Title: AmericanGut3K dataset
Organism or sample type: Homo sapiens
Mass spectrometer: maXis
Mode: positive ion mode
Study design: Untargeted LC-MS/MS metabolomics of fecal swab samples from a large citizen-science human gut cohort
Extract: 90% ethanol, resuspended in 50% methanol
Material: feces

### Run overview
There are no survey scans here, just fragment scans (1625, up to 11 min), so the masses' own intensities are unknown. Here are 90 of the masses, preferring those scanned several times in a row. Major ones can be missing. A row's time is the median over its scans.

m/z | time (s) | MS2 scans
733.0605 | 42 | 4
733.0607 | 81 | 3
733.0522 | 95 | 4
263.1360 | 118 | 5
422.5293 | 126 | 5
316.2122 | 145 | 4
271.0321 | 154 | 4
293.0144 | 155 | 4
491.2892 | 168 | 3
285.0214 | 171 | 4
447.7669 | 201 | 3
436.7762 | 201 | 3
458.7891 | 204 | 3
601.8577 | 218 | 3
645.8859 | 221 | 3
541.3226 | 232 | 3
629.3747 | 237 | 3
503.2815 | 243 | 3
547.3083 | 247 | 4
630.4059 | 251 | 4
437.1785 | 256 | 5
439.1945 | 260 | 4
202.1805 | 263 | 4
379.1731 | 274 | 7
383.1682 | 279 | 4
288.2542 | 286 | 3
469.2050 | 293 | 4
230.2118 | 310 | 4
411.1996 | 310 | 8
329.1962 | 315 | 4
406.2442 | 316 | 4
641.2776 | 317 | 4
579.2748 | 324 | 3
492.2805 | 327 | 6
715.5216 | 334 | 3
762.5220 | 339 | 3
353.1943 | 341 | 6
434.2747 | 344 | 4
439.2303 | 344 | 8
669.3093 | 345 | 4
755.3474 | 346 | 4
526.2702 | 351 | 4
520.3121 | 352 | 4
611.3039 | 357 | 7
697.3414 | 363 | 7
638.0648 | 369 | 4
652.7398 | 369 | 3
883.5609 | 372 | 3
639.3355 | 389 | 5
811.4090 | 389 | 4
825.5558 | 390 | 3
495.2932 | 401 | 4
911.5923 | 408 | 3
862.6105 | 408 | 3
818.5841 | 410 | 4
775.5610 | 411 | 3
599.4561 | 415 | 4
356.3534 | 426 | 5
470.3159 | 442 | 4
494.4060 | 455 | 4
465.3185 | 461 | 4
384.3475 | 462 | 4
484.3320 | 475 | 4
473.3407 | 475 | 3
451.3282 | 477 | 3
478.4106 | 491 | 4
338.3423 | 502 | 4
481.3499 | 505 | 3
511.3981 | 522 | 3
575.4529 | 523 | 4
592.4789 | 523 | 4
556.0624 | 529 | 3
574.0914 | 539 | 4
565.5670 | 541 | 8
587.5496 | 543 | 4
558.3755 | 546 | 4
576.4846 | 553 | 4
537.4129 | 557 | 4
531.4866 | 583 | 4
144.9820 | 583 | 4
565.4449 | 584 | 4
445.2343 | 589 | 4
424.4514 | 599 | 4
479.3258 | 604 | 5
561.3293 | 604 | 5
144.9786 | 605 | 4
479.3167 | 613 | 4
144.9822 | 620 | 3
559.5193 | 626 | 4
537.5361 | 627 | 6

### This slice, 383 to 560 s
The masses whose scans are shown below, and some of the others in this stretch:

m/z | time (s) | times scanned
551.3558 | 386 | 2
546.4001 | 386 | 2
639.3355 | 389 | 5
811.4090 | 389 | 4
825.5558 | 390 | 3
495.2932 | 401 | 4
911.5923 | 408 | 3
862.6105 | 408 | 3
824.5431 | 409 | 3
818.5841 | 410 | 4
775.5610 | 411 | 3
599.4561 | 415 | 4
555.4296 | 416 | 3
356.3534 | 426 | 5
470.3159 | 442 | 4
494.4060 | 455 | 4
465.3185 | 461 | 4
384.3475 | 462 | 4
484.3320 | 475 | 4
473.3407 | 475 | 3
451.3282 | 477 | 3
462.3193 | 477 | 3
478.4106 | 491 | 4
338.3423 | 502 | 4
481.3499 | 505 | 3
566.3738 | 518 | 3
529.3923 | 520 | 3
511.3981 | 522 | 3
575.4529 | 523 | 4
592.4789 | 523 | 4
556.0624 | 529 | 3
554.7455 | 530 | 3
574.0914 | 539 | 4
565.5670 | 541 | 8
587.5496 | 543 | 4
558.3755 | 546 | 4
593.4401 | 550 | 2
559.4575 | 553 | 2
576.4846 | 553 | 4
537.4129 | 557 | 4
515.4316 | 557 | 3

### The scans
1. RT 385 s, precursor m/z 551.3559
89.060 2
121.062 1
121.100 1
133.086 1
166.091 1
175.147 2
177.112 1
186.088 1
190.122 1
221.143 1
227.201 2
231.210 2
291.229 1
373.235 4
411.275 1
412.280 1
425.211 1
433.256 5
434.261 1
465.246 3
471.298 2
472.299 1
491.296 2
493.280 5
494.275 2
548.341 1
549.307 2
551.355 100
Ion formula probably C29H52NaO8+. This ion alone may not settle the call. (p = 0.87).
Annotated peaks:
121.062 C6H10NaO+
227.201 C14H27O2+
231.210 C17H27+
291.229 C17H32NaO2+
373.235 C21H34NaO4+
411.275 C23H39O6+
433.256 C23H38NaO6+
465.246 C23H38NaO8+ (loss of C6H14)
491.296 C26H44NaO7+ (loss of C3H8O)

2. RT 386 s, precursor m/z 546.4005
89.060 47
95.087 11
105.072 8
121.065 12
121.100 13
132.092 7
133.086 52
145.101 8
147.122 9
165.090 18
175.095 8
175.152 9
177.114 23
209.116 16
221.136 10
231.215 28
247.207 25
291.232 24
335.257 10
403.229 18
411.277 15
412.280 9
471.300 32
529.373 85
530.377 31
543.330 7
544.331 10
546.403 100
Mass differences fit NH3 to 529.373. Fragments with one fitting formula: 145.101 C11H13+, 133.086 C6H13O3+, 121.100 C9H13+, 121.065 C8H9O+, 89.060 C4H9O2+. Possible markers: 133.086 (polyethylene glycol unit), 89.060 (polyethylene glycol unit).

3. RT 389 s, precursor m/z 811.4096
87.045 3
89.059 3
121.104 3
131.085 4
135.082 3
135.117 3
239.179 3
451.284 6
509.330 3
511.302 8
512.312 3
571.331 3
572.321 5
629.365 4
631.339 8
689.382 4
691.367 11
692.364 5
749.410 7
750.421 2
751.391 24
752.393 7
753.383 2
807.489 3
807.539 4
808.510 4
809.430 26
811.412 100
Ion formula probably C41H63O16+. This scan alone may not settle the call. (p = 0.78).
Annotated peaks:
89.059 C4H9O2+
131.085 C10H11+
135.117 C10H15+
239.179 C18H23+
451.284 C29H39O4+
509.330 C25H49O10+
511.302 C31H43O6+
512.312 C31H44O6+•
571.331 C26H51O13+
572.321 C29H48O11+•
629.365 C36H53O9+
691.367 C37H55O12+
692.364 C33H56O15+•
749.410 C40H61O13+ (loss of CH2O3)
751.391 C39H59O14+ (loss of C2H4O2)
811.412 C41H63O16+ (precursor)
Chance of each structure for C41H62O16 [M+H]+:
CCOCC1C2(C)CCC3C(C)(C(OC(C)=O)C(OC(C)=O)C4(C)C3(O)CC(C)C3OC34C(=O)OC)C2C(OC(C)=O)C(OC(C)=O)C1(COC)C(C)OC(C)=O 0.08
CCOCC1(C(C)OC(C)=O)C(OC(C)=O)C(OC(C)=O)C2C(C)(CCC3C2(C)C(OC(C)=O)C(OC(C)=O)C2(C)C3(O)CC(C)C3OC32C(=O)OC)C1COC 0.07
none of these 0.85

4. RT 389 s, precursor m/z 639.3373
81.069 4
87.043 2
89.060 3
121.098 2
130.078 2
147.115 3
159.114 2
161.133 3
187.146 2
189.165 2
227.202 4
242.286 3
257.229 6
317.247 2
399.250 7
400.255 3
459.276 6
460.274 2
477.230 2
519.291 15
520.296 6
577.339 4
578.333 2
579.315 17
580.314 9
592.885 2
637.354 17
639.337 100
Ion formula probably C31H52NaO12+. This scan alone may not settle the call. (p = 0.81).
Annotated peaks:
81.069 C6H9+
89.060 C4H9O2+
130.078 C10H10+•
161.133 C12H17+
317.247 C21H33O2+
399.250 C23H36NaO4+
519.291 C27H44NaO8+
639.337 C31H52NaO12+ (precursor)

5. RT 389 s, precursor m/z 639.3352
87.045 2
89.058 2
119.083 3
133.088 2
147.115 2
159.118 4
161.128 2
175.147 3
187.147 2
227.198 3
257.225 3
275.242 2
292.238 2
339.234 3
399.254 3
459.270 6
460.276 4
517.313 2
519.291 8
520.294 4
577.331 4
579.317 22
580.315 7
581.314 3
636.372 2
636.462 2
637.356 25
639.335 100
Ion formula probably C31H52NaO12+. This scan alone may not settle the call. (p = 0.79).
Annotated peaks:
175.147 C13H19+
187.147 C14H19+
257.225 C19H29+
459.270 C25H40NaO6+
460.276 C25H41NaO6+•
577.331 C30H50NaO9+ (loss of CH2O3)
579.317 C31H47O10+
639.335 C31H52NaO12+ (precursor)

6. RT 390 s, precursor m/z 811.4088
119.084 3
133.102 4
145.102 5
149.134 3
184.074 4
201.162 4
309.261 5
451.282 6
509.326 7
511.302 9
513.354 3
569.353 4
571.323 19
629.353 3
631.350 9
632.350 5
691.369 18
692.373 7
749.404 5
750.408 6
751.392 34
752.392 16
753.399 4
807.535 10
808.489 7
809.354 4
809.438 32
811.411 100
Ion formula probably C39H64NaO16+. This scan alone may not settle the call. (p = 0.81).
Annotated peaks:
133.102 C10H13+
451.282 C27H40NaO4+
511.302 C29H44NaO6+
569.353 C27H53O12+
571.323 C31H48NaO8+
631.350 C28H55O15+
632.350 C33H53NaO10+•
749.404 C38H62NaO13+ (loss of CH2O3)
751.392 C39H59O14+
811.411 C39H64NaO16+ (precursor)

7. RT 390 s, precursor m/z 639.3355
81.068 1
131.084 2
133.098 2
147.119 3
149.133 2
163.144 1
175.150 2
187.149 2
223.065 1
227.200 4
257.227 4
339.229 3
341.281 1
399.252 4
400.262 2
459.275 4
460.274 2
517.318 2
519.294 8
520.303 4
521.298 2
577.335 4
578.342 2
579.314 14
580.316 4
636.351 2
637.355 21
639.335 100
Ion formula probably C31H52NaO12+. This scan alone may not settle the call. (p = 0.79).
Annotated peaks:
149.133 C11H17+
187.149 C14H19+
227.200 C14H27O2+
257.227 C19H29+
341.281 C22H38NaO+
520.303 C29H44O8+•
577.335 C30H50NaO9+ (loss of CH2O3)
639.335 C31H52NaO12+ (precursor)

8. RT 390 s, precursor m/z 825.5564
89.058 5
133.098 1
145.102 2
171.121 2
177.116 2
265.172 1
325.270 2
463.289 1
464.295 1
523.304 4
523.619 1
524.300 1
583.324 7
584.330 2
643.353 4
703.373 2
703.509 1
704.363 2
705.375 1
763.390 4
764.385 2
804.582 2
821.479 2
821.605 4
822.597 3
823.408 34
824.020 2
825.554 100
Ion formula probably C40H82NaO15+. This ion alone may not settle the call.

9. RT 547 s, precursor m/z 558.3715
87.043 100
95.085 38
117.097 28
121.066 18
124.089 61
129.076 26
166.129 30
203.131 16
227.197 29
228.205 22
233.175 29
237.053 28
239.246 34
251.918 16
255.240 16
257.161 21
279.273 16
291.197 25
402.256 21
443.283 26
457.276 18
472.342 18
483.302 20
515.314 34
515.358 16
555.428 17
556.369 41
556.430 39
Fragments with one fitting formula: 95.085 C7H11+, 87.043 C4H7O2+.

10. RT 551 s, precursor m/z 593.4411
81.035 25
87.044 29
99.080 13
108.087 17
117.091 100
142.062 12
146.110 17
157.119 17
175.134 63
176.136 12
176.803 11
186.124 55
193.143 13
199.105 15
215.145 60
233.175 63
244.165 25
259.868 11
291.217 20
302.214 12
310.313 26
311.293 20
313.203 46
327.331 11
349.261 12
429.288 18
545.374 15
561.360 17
Fragments with one fitting formula: 117.091 C6H13O2+, 87.044 C4H7O2+.

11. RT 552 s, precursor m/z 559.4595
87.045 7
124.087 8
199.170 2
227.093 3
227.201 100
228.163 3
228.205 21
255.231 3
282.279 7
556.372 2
Tentatively CCCCCCCCCCCC(=O)OCCOCCOCCOCCOC(=O)CCCCCCCCCCC or a related isomer (C32H62O7, [M+H]+). (p = 0.66).
Annotated peaks:
87.045 C4H7O2+
227.201 C14H27O2+

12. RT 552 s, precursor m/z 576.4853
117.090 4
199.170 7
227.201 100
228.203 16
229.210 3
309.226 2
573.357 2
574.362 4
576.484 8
Appears at about the same time as scan 11, and the two masses fit one molecule, C32H62O7, as [M+H]+ there and [M+NH4]+ here. Tentatively CCCCCCCCCCCC(=O)OCCOCCOCCOCCOC(=O)CCCCCCCCCCC or a related isomer (C32H62O7, [M+NH4]+). (p = 0.64). Class: Glycerolipids.
Annotated peaks:
117.090 C6H13O2+
199.170 C12H23O2+
227.201 C14H27O2+
576.484 C32H66NO7+ (precursor)

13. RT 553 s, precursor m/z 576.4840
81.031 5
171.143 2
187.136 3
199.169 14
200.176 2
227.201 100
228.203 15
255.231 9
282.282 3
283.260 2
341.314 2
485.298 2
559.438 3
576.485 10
Comes out with scan 11, and together they fit one molecule, C32H62O7, as [M+H]+ there and [M+NH4]+ here. Tentatively CCCCCCCCCCCC(=O)OCCOCCOCCOCCOC(=O)CCCCCCCCCCC or a related isomer (C32H62O7, [M+NH4]+). (p = 0.62). Class: Glycerolipids.
Annotated peaks:
199.169 C12H23O2+
227.201 C14H27O2+
255.231 C16H31O2+
576.485 C32H66NO7+ (precursor)

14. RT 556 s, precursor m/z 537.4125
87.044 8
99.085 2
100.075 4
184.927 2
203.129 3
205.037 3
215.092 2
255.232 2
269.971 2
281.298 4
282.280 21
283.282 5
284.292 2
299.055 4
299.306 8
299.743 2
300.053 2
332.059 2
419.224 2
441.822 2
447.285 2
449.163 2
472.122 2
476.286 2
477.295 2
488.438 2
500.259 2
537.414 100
Ion formula probably C30H58NaO6+. This ion alone may not settle the call.

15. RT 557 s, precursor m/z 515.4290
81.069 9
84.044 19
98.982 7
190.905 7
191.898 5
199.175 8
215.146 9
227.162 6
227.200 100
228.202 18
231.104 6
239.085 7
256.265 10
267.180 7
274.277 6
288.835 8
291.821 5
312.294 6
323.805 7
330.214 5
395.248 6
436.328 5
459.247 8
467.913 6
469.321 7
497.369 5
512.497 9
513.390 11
Ion formula probably C30H59O6+. (p = 0.81).
Annotated peaks:
81.069 C6H9+
227.200 C14H27O2+
267.180 C12H27O6+
Chance of each structure for C30H58O6 [M+H]+:
2-[2-(2-dodecanoyloxyethoxy)ethoxy]ethyl dodecanoate, CCCCCCCCCCCC(=O)OCCOCCOCCOC(=O)CCCCCCCCCCC 0.18
none of these 0.82

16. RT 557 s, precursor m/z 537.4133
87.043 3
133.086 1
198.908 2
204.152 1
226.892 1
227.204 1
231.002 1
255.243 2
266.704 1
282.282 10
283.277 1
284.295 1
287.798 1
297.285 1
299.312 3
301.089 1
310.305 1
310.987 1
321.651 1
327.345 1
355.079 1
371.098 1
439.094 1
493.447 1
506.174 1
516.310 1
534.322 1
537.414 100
Ion formula probably C30H58NaO6+. This ion alone may not settle the call.

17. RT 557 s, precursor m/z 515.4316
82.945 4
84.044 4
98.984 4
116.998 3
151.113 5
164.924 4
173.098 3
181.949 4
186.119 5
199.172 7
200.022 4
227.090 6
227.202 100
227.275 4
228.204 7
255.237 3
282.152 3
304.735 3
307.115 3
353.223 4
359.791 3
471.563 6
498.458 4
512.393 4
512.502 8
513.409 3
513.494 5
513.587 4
Ion formula probably C30H59O6+.

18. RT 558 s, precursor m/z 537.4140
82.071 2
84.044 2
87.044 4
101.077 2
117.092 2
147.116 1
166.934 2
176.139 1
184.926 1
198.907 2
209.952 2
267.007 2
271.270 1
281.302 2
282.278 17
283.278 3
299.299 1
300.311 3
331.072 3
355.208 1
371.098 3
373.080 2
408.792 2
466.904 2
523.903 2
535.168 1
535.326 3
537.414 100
Ion formula probably C30H58NaO6+. This ion alone may not settle the call.

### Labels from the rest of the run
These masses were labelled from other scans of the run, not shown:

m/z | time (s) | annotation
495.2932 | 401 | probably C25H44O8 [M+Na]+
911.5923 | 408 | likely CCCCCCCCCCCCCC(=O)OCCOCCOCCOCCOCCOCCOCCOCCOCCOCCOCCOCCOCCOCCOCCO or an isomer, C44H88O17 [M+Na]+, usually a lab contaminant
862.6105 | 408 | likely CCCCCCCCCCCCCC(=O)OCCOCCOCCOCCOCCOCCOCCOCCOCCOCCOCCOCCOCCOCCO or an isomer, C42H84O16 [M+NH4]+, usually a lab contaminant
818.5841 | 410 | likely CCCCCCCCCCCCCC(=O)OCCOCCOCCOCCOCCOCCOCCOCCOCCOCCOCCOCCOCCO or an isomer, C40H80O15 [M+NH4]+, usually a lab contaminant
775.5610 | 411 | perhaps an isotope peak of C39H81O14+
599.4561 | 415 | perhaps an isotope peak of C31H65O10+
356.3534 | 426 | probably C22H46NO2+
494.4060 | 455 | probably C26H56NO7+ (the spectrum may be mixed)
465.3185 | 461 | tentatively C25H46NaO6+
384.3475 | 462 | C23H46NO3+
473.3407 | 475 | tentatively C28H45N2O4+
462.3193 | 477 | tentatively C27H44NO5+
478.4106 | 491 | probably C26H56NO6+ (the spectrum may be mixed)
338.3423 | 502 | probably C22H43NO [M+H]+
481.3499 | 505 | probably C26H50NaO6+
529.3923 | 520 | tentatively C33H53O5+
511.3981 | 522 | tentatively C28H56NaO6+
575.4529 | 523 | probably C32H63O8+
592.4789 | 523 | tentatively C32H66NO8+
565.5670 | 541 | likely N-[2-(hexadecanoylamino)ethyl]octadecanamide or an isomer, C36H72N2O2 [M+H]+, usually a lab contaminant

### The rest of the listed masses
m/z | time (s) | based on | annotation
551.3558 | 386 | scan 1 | tentatively C29H52NaO8+
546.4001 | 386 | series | probably an ethoxylated polymer, one of a series with steps of C2H4O
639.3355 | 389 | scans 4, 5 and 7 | tentatively C31H52NaO12+
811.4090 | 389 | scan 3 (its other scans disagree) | tentatively C41H63O16+
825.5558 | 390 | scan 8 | tentatively C40H82NaO15+
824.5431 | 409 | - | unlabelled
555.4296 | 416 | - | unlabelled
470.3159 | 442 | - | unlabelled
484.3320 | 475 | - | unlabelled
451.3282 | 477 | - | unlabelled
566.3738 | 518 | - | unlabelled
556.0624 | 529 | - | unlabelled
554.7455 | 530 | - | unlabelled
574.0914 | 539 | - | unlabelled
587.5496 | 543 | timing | probably [M+Na]+ of the molecule that gives 565.5670 (likely N-[2-(hexadecanoylamino)ethyl]octadecanamide or an isomer), usually a lab contaminant
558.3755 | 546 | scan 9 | unlabelled
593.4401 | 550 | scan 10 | unlabelled
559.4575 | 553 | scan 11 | tentatively CCCCCCCCCCCC(=O)OCCOCCOCCOCCOC(=O)CCCCCCCCCCC or an isomer, C32H62O7 [M+H]+, usually a lab contaminant
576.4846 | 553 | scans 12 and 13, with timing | probably [M+NH4]+ of the molecule that gives 559.4575 (C32H62O7), usually a lab contaminant
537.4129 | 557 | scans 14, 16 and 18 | tentatively C30H58NaO6+
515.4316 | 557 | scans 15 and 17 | tentatively C30H59O6+

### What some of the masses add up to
- At 541 s, 2 masses probably come from one molecule, likely N-[2-(hexadecanoylamino)ethyl]octadecanamide or an isomer (C36H72N2O2), usually a lab contaminant: 565.5670 [M+H]+ and 587.5496 [M+Na]+.
- At 553 s, 2 masses probably come from one molecule, tentatively CCCCCCCCCCCC(=O)OCCOCCOCCOCCOC(=O)CCCCCCCCCCC or an isomer (C32H62O7), usually a lab contaminant: 559.4575 [M+H]+ and 576.4846 [M+NH4]+.